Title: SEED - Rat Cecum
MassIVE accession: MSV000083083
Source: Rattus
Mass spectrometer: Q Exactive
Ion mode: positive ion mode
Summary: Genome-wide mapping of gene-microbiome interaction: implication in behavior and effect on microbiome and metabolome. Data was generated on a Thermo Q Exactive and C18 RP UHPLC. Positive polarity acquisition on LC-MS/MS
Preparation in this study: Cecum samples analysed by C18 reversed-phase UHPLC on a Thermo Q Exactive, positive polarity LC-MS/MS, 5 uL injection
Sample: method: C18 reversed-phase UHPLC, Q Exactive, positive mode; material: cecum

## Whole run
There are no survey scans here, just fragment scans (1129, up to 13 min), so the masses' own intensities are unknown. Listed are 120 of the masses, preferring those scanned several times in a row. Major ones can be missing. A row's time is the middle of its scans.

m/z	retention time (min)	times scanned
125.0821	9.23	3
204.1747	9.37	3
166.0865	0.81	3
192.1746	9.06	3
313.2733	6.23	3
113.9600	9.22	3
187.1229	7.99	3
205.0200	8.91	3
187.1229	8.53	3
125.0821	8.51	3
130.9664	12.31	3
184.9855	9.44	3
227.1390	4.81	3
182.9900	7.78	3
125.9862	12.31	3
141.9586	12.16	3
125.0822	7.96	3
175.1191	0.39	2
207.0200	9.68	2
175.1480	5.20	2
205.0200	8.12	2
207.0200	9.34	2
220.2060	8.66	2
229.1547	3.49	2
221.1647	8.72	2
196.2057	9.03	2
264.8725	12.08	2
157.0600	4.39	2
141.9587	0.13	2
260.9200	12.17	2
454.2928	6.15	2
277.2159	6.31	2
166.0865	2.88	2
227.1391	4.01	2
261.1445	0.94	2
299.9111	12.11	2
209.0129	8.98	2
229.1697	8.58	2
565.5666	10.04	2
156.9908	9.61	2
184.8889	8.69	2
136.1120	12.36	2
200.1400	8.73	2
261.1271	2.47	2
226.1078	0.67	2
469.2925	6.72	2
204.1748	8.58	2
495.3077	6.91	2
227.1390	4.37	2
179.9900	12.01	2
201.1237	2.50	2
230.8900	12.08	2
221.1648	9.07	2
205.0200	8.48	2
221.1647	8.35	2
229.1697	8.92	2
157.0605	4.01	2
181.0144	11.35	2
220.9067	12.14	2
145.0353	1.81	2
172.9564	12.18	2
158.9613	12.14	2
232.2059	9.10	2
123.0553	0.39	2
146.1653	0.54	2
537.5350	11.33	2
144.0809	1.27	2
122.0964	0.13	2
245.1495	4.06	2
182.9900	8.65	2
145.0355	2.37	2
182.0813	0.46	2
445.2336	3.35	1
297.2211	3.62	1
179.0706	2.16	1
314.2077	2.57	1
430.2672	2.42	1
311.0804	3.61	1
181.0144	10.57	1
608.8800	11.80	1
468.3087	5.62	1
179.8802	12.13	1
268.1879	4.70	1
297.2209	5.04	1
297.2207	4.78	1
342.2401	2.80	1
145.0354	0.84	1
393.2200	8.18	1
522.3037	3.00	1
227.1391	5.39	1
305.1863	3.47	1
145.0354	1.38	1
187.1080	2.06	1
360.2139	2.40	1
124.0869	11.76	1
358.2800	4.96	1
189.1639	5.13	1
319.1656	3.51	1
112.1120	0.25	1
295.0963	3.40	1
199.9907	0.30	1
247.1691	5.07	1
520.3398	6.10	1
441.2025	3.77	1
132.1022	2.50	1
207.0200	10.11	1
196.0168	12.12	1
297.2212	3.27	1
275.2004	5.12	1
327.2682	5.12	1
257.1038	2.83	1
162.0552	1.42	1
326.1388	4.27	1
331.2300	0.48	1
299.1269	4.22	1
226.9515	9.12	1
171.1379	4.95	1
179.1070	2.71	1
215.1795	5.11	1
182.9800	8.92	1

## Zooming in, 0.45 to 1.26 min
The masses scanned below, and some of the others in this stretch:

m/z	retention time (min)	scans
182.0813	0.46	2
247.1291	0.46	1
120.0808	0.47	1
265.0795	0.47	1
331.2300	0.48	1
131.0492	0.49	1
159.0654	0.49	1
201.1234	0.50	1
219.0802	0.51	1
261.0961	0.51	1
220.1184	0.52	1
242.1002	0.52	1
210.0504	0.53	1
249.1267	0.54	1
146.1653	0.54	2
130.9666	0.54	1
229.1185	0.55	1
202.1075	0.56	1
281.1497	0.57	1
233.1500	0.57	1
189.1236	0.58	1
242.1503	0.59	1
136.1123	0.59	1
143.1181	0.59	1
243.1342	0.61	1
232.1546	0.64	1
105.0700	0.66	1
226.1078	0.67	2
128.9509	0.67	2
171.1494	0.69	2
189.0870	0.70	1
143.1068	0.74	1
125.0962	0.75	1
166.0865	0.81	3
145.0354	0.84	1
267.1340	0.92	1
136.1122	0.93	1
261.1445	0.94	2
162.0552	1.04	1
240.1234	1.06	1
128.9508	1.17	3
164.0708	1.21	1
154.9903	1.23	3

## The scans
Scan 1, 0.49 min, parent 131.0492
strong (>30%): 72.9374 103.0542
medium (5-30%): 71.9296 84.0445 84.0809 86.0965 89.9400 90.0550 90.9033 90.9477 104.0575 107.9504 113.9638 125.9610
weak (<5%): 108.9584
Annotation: Mass differences fit CO to 103.0542. Small ions: 103.0542 C8H7+, 84.0809 C5H10N+. No confident formula. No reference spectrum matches.

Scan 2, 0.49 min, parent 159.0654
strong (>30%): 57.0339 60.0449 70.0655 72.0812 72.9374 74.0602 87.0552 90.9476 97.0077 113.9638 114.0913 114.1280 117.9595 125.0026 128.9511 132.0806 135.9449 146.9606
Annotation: Reads as inorganic or metal-containing ion. A better scan would help confirm this. (p = 0.78)

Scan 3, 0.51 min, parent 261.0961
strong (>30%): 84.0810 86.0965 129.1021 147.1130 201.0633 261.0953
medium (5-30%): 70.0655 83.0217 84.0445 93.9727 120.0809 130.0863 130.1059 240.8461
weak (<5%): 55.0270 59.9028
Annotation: Tentative composition C14H14NO4+. What was isolated is the M+1 isotope of that ion.

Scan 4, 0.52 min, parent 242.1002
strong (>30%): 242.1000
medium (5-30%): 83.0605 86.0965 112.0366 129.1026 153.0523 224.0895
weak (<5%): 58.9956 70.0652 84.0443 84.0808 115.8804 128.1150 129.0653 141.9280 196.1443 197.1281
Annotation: [M+Na]+ of C9H17NO5, probably pantothenic acid, CC(C)(CO)C(O)C(=O)NCCC(=O)O. (p = 0.87). Class: Organooxygen compounds.
Candidates for C9H17NO5 [M+Na]+, with the chance of each: pantothenic acid, CC(C)(CO)C(O)C(=O)NCCC(=O)O 0.87; none of these 0.13
Assigned peaks: 242.1000 C9H17NNaO5+ precursor; 224.0895 C9H15NNaO4+ (loss of H2O); 153.0523 C6H10NaO3+ (loss of C3H7NO2); 112.0366 C3H7NNaO2+; 86.0965 C5H12N+; 84.0808 C5H10N+; 84.0443 C4H6NO+; 70.0652 C4H8N+

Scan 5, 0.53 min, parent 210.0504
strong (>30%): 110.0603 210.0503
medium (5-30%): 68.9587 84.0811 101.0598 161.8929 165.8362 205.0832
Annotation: Small ions: 110.0603 C6H8NO+. No confident formula. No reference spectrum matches.

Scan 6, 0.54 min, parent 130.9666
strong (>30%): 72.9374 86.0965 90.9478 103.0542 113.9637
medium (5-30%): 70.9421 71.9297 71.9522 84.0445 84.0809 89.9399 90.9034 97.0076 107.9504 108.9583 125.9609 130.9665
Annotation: Probably not a sample metabolite as such: iron adduct ion, FeC2H5NO2+. (p = 0.97)

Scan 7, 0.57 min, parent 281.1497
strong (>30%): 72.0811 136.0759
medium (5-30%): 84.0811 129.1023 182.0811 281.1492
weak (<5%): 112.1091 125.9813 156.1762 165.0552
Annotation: [M+H]+ of C14H20N2O4; probably Val-Tyr, CC(C)C(N)C(=O)NC(Cc1ccc(O)cc1)C(=O)O or a near isomer. (p = 0.73). Class: Carboxylic acids and derivatives.
Candidates for C14H20N2O4 [M+H]+, with the chance of each: Val-Tyr, CC(C)C(N)C(=O)NC(Cc1ccc(O)cc1)C(=O)O 0.13; none of these 0.87
Assigned peaks: 281.1492 C14H21N2O4+ precursor; 182.0811 C9H12NO3+ (loss of C5H9NO); 136.0759 C8H10NO+; 129.1023 C6H13N2O+; 84.0811 C5H10N+; 72.0811 C4H10N+

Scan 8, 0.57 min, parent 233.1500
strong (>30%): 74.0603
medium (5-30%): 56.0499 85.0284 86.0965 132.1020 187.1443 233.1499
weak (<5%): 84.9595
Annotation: C10H21N2O4+; most likely C10H20N2O4 as [M+H]+. No structure assigned. (p = 0.99). Class: Carboxylic acids and derivatives.
Assigned peaks: 233.1499 C10H21N2O4+ precursor; 187.1443 C9H19N2O2+ (loss of CH2O2); 132.1020 C6H14NO2+; 86.0965 C5H12N+; 85.0284 C4H5O2+; 74.0603 C3H8NO+; 56.0499 C3H6N+

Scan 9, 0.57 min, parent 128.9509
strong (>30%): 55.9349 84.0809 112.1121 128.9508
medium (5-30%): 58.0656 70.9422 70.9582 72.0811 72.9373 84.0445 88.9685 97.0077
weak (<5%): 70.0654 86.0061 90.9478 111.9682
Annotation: Reads as inorganic or metal-containing ion. (p = 0.80)

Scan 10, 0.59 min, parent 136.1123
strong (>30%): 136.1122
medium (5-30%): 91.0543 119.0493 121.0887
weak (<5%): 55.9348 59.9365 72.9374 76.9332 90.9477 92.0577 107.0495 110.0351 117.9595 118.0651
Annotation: Composition C9H14N+; not identified further. (p = 1.00).
Assigned peaks: 136.1122 C9H14N+ precursor; 121.0887 C8H11N+•; 91.0543 C7H7+ (loss of C2H7N)

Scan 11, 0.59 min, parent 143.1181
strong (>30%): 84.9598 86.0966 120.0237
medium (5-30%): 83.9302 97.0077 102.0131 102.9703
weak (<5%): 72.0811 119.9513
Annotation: C7H15N2O+; most likely C7H14N2O as [M+H]+. No structure assigned. Some main peaks are unassigned, so the spectrum may be mixed.

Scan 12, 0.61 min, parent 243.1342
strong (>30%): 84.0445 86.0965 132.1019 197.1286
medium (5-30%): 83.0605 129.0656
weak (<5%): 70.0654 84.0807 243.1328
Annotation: Composition C11H19N2O4+; not identified further. (p = 1.00). Class: Carboxylic acids and derivatives.
Assigned peaks: 243.1328 C11H19N2O4+ precursor; 197.1286 C10H17N2O2+ (loss of CH2O2); 132.1019 C6H14NO2+; 129.0656 C5H9N2O2+; 86.0965 C5H12N+; 84.0445 C4H6NO+; 83.0605 C4H7N2+; 70.0654 C4H8N+

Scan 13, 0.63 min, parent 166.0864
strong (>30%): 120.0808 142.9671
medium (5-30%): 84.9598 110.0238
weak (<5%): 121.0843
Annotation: C9H12NO2+; most likely C9H11NO2 as [M+H]+. No structure assigned. A better scan would help confirm this. (p = 0.91).
Assigned peaks: 120.0808 C8H10N+ (loss of CH2O2); 110.0238 C5H4NO2+ (loss of C4H8)

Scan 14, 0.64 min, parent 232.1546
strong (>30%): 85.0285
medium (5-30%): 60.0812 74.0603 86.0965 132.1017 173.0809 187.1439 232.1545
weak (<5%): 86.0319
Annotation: CAR 4:0, C11H21NO4, [M+H]+; acylcarnitine by its class-specific fragments.
Assigned peaks: 232.1545 C11H22NO4+ precursor; 173.0809 C8H13O4+ (loss of C3H9N); 132.1017 C6H14NO2+; 86.0965 C5H12N+; 85.0285 C4H5O2+; 74.0603 C3H8NO+; 60.0812 C3H10N+

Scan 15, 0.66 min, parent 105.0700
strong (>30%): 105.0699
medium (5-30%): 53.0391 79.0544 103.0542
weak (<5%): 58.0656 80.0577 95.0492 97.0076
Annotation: Composition C8H9+; not identified further. (p = 1.00).
Assigned peaks: 105.0699 C8H9+ precursor; 79.0544 C6H7+ (loss of C2H2); 53.0391 C4H5+ (loss of C4H4)

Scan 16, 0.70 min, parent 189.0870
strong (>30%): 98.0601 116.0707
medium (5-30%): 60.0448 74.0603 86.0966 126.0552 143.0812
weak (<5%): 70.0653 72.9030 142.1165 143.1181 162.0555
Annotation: Composition C7H13N2O4+; not identified further. (p = 0.99).
Assigned peaks: 143.0812 C6H11N2O2+ (loss of CH2O2); 126.0552 C6H8NO2+ (loss of CH5NO2); 116.0707 C5H10NO2+ (loss of C2H3NO2); 98.0601 C5H8NO+ (loss of C2H5NO3); 86.0966 C5H12N+; 74.0603 C3H8NO+; 60.0448 C2H6NO+

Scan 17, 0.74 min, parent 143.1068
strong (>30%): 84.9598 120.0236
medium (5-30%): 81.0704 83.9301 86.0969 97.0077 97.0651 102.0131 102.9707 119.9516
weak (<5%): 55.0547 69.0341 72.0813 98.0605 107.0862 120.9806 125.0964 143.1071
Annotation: Small ions: 97.0651 C6H9O+, 86.0969 C5H12N+, 81.0704 C6H9+. No confident formula. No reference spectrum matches.

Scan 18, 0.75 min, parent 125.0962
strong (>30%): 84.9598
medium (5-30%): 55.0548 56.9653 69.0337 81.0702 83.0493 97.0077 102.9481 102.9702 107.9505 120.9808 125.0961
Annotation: Tentative composition C8H13O+. Some main peaks are unassigned, so the spectrum may be mixed.

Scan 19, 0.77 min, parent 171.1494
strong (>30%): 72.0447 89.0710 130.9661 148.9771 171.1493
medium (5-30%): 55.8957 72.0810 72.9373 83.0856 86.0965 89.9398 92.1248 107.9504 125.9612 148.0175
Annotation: Tentative composition C9H19N2O+.

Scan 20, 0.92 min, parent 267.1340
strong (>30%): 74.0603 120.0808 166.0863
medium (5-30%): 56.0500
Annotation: H-Thr-Phe-OH, CC(O)C(N)C(=O)NC(Cc1ccccc1)C(=O)O or a close isomer (C13H18N2O4, [M+H]+). (p = 0.93). Class: Carboxylic acids and derivatives.
Assigned peaks: 166.0863 C9H12NO2+; 120.0808 C8H10N+; 74.0603 C3H8NO+; 56.0500 C3H6N+

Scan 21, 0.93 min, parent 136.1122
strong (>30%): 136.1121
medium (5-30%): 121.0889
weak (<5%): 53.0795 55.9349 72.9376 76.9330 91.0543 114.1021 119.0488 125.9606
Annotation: Composition C9H14N+; not identified further. (p = 1.00).
Assigned peaks: 136.1121 C9H14N+ precursor; 121.0889 C8H11N+•; 91.0543 C7H7+ (loss of C2H7N)

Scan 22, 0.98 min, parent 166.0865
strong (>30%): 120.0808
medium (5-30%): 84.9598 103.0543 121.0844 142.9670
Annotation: [M+H]+ of C9H11NO2, probably Phenylalanine, NC(Cc1ccccc1)C(=O)O. A better scan would help confirm this. (p = 0.81).
Candidates for C9H11NO2 [M+H]+, with the chance of each: Phenylalanine, NC(Cc1ccccc1)C(=O)O 0.81; none of these 0.19
Assigned peaks: 120.0808 C8H10N+ phenylalanine immonium; 103.0543 C8H7+ (loss of CH5NO2)

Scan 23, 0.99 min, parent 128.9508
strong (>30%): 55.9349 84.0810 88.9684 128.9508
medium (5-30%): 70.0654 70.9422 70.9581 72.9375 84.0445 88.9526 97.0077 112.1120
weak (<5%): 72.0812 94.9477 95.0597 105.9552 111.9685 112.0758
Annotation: Reads as inorganic or metal-containing ion. (p = 0.80)

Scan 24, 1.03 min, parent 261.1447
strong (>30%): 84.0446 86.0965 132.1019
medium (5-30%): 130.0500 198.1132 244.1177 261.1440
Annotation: Level 2: gamma-Glutamylleucine | C11H20N2O5 | [M+H]+ | CC(C)CC(NC(=O)CCC(N)C(=O)O)C(=O)O Stereochemistry is not determined. Compound class: Organic acids and derivatives / Carboxylic acids and derivatives.
Assigned peaks: 261.1440 C11H21N2O5+ precursor; 244.1177 C11H18NO5+ (loss of NH3); 198.1132 C10H16NO3+ (loss of CH5NO2); 132.1019 C6H14NO2+; 130.0500 C5H8NO3+; 86.0965 C5H12N+; 84.0446 C4H6NO+

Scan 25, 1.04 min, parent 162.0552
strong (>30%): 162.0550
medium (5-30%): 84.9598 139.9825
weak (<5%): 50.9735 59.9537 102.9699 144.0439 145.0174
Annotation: Reads as metal adduct ion. (p = 0.53)

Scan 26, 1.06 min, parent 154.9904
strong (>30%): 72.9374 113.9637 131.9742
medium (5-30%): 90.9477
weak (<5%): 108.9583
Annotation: Reads as inorganic or metal-containing ion. (p = 0.80)

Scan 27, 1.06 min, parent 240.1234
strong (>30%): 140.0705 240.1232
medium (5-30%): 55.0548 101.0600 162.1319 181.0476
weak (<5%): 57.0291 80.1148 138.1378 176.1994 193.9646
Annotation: C12H18NO4+; most likely C12H17NO4 as [M+H]+. No structure assigned. A better scan would help confirm this. (p = 0.79).
Assigned peaks: 240.1232 C12H18NO4+ precursor; 140.0705 C7H10NO2+; 101.0600 C5H9O2+; 55.0548 C4H7+

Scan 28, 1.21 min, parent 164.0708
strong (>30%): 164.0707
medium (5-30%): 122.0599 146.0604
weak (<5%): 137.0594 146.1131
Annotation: C9H10NO2+; most likely C9H9NO2 as [M+H]+. No structure assigned. (p = 0.91).
Candidates for C9H9NO2 [M+H]+, with the chance of each: 4-amino-6-hydroxy-2,3-dihydroinden-1-one, Nc1cc(O)cc2c1CCC2=O 0.11; 1,6,7,8-tetrahydroquinoline-2,5-dione, O=C1CCCc2[nH]c(=O)ccc21 0.06; o-nitrosopropiophenone, CCC(=O)c1ccccc1N=O 0.05; 5-hydroxy-3,4-dihydro-2(1h)-quinolinone, O=C1CCc2c(O)cccc2N1 0.03; none of these 0.75
Assigned peaks: 164.0707 C9H10NO2+ precursor; 146.0604 C9H8NO+ (loss of H2O); 137.0594 C8H9O2+ (loss of HCN); 122.0599 C7H8NO+ (loss of C2H2O)

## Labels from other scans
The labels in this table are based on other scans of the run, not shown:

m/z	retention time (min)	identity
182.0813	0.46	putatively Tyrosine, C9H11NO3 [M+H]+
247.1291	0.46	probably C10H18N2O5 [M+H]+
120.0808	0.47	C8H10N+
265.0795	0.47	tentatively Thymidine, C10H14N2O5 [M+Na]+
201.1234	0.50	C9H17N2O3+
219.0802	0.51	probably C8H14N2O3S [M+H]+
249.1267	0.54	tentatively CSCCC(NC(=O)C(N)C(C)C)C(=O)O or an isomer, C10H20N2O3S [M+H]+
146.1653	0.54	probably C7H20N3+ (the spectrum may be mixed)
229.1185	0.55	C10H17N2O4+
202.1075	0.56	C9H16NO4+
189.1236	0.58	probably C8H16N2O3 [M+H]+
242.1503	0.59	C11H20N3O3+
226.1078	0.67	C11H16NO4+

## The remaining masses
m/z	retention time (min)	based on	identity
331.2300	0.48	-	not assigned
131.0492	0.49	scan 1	not assigned
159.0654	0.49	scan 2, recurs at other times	probably an inorganic or metal-containing ion (perhaps background, or a peak's tail)
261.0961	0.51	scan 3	perhaps an isotope peak of C14H14NO4+
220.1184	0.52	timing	probably [M+H]+ of the molecule that gives 242.1002 (likely pantothenic acid)
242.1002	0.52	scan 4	likely pantothenic acid, C9H17NO5 [M+Na]+
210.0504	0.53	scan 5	not assigned
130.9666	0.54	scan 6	probably an iron adduct ion
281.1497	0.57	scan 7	likely Val-Tyr or an isomer, C14H20N2O4 [M+H]+
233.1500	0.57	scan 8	probably C10H20N2O4 [M+H]+
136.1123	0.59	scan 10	C9H14N+
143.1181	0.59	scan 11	probably C7H14N2O [M+H]+ (the spectrum may be mixed)
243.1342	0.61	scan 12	C11H19N2O4+
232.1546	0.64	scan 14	CAR 4:0, C11H21NO4 [M+H]+
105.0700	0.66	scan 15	C8H9+
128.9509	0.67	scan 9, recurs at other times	probably an inorganic or metal-containing ion (perhaps background, or a peak's tail)
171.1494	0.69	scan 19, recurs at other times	tentatively C9H19N2O+ (perhaps background, or a peak's tail)
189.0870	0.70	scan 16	C7H13N2O4+
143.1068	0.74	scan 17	not assigned
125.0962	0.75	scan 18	tentatively C8H13O+ (the spectrum may be mixed)
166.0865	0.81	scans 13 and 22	likely Phenylalanine, C9H11NO2 [M+H]+
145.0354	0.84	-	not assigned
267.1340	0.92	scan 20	H-Thr-Phe-OH or an isomer, C13H18N2O4 [M+H]+
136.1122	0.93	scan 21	C9H14N+
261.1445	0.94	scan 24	putatively gamma-Glutamylleucine or an isomer, C11H20N2O5 [M+H]+
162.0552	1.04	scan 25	probably a metal adduct ion
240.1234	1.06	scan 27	probably C12H17NO4 [M+H]+
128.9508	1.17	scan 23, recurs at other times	probably an inorganic or metal-containing ion (perhaps background, or a peak's tail)
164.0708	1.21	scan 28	probably C9H9NO2 [M+H]+
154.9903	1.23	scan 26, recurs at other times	probably an inorganic or metal-containing ion (perhaps background, or a peak's tail)

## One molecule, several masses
- At 0.52 min, 2 masses probably come from one molecule, likely pantothenic acid (C9H17NO5): 242.1002 [M+Na]+ and 220.1184 [M+H]+.